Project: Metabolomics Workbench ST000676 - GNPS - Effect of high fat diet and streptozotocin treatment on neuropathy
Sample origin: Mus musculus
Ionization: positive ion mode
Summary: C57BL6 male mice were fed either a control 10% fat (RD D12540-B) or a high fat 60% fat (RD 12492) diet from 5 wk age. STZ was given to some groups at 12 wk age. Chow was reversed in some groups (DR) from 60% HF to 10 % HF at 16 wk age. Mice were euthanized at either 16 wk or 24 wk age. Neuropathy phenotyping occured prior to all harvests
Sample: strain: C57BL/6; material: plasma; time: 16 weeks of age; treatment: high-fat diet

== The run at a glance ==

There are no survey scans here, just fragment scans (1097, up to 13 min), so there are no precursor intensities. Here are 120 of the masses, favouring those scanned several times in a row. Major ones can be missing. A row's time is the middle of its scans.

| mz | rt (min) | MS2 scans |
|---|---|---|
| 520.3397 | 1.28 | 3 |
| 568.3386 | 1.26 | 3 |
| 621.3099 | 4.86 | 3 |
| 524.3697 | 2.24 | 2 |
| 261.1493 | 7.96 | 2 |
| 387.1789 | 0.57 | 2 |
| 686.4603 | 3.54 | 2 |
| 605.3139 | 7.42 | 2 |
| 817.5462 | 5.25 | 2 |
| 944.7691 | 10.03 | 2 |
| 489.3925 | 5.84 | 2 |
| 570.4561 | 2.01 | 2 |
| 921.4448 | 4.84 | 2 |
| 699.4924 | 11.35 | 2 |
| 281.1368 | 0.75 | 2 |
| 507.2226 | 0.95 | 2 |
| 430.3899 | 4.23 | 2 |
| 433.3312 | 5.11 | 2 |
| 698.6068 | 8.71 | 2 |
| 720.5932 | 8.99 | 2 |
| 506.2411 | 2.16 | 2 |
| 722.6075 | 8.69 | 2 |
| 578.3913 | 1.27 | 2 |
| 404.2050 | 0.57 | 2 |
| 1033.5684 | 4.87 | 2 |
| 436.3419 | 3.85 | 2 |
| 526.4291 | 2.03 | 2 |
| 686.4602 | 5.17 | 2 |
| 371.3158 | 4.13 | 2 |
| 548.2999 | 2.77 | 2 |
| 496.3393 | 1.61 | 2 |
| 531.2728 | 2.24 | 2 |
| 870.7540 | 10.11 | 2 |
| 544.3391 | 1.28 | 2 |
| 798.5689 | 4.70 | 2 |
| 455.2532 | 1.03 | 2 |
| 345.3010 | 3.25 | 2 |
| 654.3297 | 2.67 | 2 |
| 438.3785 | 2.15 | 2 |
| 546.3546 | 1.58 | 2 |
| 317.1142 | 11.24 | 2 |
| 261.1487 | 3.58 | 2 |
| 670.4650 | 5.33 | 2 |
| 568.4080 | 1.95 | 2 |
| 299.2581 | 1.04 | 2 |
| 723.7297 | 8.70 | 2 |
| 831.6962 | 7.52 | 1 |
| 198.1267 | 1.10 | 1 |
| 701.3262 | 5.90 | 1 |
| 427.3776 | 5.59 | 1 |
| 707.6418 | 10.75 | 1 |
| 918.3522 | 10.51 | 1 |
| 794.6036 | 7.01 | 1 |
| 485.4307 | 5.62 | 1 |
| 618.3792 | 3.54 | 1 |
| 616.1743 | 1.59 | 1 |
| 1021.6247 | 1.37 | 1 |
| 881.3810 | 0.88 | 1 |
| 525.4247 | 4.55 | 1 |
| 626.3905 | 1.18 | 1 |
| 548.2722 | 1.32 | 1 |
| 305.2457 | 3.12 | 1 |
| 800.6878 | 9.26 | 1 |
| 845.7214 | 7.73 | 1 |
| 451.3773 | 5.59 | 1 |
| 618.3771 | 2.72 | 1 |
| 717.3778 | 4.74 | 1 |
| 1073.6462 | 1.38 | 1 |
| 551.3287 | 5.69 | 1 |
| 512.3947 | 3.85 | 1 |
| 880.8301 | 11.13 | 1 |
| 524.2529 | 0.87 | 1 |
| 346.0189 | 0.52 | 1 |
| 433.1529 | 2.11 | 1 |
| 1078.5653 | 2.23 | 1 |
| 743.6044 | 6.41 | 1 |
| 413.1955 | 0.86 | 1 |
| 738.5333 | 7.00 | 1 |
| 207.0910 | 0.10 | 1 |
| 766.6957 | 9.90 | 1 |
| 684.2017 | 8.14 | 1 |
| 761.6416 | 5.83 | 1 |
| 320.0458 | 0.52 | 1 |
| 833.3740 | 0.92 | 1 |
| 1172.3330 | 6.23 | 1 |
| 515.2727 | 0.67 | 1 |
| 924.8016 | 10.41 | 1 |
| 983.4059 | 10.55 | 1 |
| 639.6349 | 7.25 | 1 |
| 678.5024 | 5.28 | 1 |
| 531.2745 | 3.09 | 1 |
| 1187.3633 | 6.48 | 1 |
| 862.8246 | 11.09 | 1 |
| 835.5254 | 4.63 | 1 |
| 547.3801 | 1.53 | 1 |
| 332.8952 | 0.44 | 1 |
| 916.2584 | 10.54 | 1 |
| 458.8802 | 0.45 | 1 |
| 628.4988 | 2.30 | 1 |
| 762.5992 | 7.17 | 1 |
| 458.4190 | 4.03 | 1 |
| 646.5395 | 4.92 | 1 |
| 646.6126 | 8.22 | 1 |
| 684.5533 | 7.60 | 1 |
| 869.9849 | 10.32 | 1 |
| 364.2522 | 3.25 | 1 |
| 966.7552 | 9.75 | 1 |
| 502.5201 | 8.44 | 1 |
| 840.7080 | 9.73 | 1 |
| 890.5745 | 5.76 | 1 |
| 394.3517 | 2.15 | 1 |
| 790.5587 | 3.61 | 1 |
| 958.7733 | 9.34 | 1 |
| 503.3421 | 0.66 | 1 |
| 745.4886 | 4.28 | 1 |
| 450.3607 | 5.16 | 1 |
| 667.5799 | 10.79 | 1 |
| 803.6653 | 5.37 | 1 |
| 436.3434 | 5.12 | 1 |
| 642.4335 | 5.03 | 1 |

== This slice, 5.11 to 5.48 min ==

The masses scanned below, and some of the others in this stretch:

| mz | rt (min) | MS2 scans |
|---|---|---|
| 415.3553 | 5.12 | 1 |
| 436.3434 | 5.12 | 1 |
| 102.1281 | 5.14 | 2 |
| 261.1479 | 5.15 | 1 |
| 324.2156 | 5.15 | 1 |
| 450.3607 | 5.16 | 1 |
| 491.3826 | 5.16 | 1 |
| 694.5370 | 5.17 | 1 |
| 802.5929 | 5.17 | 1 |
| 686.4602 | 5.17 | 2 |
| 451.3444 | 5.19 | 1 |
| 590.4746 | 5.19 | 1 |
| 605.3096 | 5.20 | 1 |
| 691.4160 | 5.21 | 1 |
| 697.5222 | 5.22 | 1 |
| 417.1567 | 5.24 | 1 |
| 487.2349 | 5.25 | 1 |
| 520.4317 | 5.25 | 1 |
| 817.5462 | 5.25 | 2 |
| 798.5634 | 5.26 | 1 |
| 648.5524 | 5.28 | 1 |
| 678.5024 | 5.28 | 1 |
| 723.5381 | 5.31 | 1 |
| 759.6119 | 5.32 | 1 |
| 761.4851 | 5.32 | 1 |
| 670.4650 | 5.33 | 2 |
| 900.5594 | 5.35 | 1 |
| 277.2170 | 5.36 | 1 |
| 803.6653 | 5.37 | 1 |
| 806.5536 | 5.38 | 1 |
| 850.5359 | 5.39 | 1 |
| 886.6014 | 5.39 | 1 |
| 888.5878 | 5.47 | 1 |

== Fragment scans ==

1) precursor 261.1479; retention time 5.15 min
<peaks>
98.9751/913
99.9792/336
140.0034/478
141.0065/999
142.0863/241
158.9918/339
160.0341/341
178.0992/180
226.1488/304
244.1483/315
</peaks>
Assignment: Tentative composition C16H21O3+. May be an in-source fragment.

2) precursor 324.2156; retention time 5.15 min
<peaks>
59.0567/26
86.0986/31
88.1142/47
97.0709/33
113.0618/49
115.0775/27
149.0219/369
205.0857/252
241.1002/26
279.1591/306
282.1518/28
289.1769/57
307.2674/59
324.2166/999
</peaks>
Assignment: Tentative composition C18H30NO4+. A better scan would help confirm this.

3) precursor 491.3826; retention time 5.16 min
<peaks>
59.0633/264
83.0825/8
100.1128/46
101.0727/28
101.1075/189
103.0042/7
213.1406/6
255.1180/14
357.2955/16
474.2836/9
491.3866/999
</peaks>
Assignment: Low-mass fragments fit 101.1075 C5H13N2+, 100.1128 C6H14N+. No formula scored well. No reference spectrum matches.

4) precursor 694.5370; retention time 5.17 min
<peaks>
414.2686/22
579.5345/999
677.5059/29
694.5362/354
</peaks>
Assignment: Tentative composition C37H77NO8P+. A better scan would help confirm this.

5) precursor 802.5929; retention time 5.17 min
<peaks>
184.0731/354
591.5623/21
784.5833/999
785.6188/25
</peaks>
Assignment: Likely formula C44H84NO9P ([M+H]+, ion C44H85NO9P+). Estimated probability 0.80.
Peak assignments:
  784.5833 = C44H83NO8P+ (loss of H2O)
  184.0731 = C5H15NO4P+

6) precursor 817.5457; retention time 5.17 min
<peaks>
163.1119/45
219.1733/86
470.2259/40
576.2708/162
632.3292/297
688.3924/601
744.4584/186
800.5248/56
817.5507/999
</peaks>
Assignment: Tentative composition C48H73N4O7+. A better scan would help confirm this. Estimated probability 0.70.
Peak assignments:
  817.5507 = C48H73N4O7+ precursor
  800.5248 = C48H70N3O7+ (loss of NH3)
  744.4584 = C44H62N3O7+ (loss of C4H11N)
  688.3924 = C40H54N3O7+
  632.3292 = C36H46N3O7+
  576.2708 = C32H38N3O7+
  470.2259 = C25H32N3O6+
  219.1733 = C15H23O+
  163.1119 = C11H15O+

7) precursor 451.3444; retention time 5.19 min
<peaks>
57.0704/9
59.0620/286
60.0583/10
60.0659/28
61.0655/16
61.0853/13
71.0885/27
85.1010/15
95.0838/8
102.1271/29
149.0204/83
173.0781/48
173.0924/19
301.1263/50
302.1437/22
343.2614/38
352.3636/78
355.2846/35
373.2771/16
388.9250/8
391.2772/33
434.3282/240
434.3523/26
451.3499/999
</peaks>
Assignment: Low-mass fragments fit 102.1271 C6H16N+, 85.1010 C6H13+, 61.0655 C3H9O+. No formula scored well. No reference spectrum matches.

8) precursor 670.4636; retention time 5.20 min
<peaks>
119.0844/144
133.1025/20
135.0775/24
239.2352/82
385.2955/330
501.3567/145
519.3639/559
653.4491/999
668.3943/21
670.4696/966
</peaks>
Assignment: Tentative composition C40H64NO7+. Estimated probability 0.62.
Peak assignments:
  670.4696 = C40H64NO7+ precursor
  519.3639 = C31H51O6+
  501.3567 = C31H49O5+
  385.2955 = C22H41O5+
  239.2352 = C16H31O+
  119.0844 = C9H11+

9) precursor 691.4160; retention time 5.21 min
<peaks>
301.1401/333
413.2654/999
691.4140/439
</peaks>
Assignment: Tentative composition C40H60NaO8+. A better scan would help confirm this. Estimated probability 0.90.
Peak assignments:
  691.4140 = C40H60NaO8+ precursor
  301.1401 = C16H22NaO4+

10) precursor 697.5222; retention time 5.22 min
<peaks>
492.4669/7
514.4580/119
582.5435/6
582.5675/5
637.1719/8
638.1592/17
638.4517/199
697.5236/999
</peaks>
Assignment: Likely the lipid SM 32:1;O2 (C37H75N2O6P, [M+Na]+). Estimated probability 0.87.
Peak assignments:
  697.5236 = C37H75N2NaO6P+ precursor
  638.4517 = C34H66NNaO6P+ (loss of C3H9N)

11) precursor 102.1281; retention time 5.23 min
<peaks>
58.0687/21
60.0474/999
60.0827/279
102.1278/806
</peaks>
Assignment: Tentative composition C6H16N+. Some main peaks are unassigned, so the spectrum may be mixed.

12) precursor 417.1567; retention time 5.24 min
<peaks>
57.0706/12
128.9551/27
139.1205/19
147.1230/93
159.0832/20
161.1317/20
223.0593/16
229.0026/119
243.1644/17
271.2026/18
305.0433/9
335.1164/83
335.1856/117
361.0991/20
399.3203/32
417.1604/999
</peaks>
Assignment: Low-mass fragments fit 147.1230 C5H15N4O+, 57.0706 C4H9+. No formula scored well. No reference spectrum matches.

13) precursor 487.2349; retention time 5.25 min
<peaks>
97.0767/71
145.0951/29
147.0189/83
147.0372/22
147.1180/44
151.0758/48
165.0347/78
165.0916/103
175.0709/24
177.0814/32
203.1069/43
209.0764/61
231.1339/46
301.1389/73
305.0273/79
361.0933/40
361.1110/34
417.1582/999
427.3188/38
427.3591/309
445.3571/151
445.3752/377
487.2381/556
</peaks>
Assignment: Tentative composition C24H41O6P2+. A better scan would help confirm this. Estimated probability 0.73.
Peak assignments:
  487.2381 = C24H41O6P2+ precursor
  417.1582 = C19H31O6P2+ (loss of C5H10)
  203.1069 = C13H15O2+
  165.0916 = C10H13O2+
  151.0758 = C9H11O2+
Ranked candidates for C24H40O6P2 [M+H]+:
  CC(C)(C)COP1OCC2(CO1)COP(Oc1ccc(C(C)(C)C)cc1C(C)(C)C)OC2 (in silico) (13%)
  other (87%)

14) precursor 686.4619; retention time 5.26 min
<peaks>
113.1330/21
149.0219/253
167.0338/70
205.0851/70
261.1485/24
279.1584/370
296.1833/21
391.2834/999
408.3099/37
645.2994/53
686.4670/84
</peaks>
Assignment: Tentative composition C40H64NO8+. Another ion of the same compound would help confirm this. Estimated probability 0.73.
Peak assignments:
  686.4670 = C40H64NO8+ precursor
  391.2834 = C24H39O4+
  279.1584 = C16H23O4+
  205.0851 = C12H13O3+
  167.0338 = C8H7O4+

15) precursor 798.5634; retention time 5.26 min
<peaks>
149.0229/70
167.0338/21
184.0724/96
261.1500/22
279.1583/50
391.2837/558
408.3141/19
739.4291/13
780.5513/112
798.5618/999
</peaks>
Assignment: Likely formula C44H80NO9P ([M+H]+, ion C44H81NO9P+). A better scan would help confirm this. Estimated probability 0.84.
Peak assignments:
  798.5618 = C44H81NO9P+ precursor
  780.5513 = C44H79NO8P+ (loss of H2O)
  391.2837 = C24H39O4+
  279.1583 = C16H23O4+
  184.0724 = C5H15NO4P+
  149.0229 = C8H5O3+

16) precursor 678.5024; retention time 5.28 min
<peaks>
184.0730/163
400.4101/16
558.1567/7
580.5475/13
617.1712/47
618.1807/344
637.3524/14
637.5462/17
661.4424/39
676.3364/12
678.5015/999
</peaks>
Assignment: Ion formula C36H73NO8P+; adduct and structure open.

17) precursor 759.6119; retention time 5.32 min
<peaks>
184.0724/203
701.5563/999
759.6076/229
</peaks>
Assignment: Tentative composition C44H85N2NaO4P+. A better scan would help confirm this. Estimated probability 0.71.
Peak assignments:
  759.6076 = C44H85N2NaO4P+ precursor
  701.5563 = C42H79NaO4P+ (loss of C2H6N2)

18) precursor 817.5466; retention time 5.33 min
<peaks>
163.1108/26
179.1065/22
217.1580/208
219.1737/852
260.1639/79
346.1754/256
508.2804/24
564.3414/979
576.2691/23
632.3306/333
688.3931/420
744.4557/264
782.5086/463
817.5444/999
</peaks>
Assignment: Likely formula C48H69N3O7 ([M+NH4]+, ion C48H73N4O7+). Estimated probability 0.74.
Peak assignments:
  817.5444 = C48H73N4O7+ precursor
  782.5086 = C48H68N3O6+ (loss of H2O + NH3)
  744.4557 = C44H62N3O7+ (loss of C4H11N)
  688.3931 = C40H54N3O7+
  632.3306 = C36H46N3O7+
  564.3414 = C33H46N3O5+
  346.1754 = C18H24N3O4+
  260.1639 = C16H22NO2+
  219.1737 = C15H23O+
  217.1580 = C15H21O+
Ranked candidates for C48H69N3O7 [M+NH4]+:
  CC(C)(C)c1cc(Cn2c(=O)n(Cc3cc(C(C)(C)C)c(O)c(C(C)(C)C)c3)c(=O)n(C(O)c3cc(C(C)(C)C)c(O)c(C(C)(C)C)c3)c2=O)cc(C(C)(C)C)c1O (in silico) (12%)
  CC(C)(C)c1cc(Cn2c(=O)n(Cc3cc(C(C)(C)C)c(O)c(C(C)(C)C)c3)c(=O)n(Cc3cc(C(C)(C)C)c(O)c(C(C)(C)CO)c3)c2=O)cc(C(C)(C)C)c1O (in silico) (4%)
  other (84%)

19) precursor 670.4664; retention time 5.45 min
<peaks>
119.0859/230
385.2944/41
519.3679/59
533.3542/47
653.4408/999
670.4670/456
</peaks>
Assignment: Likely formula C40H60O7 ([M+NH4]+, ion C40H64NO7+). Estimated probability 0.79.
Peak assignments:
  670.4670 = C40H64NO7+ precursor
  653.4408 = C40H61O7+ (loss of NH3)
  519.3679 = C31H51O6+
  385.2944 = C22H41O5+
  119.0859 = C9H11+

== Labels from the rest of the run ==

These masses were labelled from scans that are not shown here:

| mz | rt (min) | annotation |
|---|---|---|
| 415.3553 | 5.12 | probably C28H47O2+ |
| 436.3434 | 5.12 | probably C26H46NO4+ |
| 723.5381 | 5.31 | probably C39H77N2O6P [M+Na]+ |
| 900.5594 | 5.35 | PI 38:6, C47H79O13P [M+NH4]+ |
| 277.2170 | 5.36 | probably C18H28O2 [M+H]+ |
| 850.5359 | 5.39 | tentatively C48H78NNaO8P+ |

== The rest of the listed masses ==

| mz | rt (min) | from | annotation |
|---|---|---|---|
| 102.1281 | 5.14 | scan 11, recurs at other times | tentatively C6H16N+ (the spectrum may be mixed) (perhaps background, or a peak's tail) |
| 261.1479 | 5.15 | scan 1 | tentatively C16H21O3+ |
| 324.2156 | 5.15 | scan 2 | tentatively C18H30NO4+ |
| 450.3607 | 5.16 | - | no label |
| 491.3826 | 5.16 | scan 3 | no label |
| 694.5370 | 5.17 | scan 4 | tentatively C37H77NO8P+ |
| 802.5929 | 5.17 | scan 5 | probably C44H84NO9P [M+H]+ |
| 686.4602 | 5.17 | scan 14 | tentatively C40H64NO8+ |
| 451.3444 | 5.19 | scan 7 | no label |
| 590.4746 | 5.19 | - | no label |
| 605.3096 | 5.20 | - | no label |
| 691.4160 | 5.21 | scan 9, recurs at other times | tentatively C40H60NaO8+ (perhaps background, or a peak's tail) |
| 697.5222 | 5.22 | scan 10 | likely SM 32:1;O2, C37H75N2O6P [M+Na]+ |
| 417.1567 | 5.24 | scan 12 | no label |
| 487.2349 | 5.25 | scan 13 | tentatively C24H41O6P2+ |
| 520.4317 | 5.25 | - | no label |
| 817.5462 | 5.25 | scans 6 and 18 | probably C48H69N3O7 [M+NH4]+ |
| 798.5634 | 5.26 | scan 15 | probably C44H80NO9P [M+H]+ |
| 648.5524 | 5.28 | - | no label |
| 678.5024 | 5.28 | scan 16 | probably C36H73NO8P+ |
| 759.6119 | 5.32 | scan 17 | tentatively C44H85N2NaO4P+ |
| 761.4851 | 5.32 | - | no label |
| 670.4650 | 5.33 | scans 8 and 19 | probably C40H60O7 [M+NH4]+ |
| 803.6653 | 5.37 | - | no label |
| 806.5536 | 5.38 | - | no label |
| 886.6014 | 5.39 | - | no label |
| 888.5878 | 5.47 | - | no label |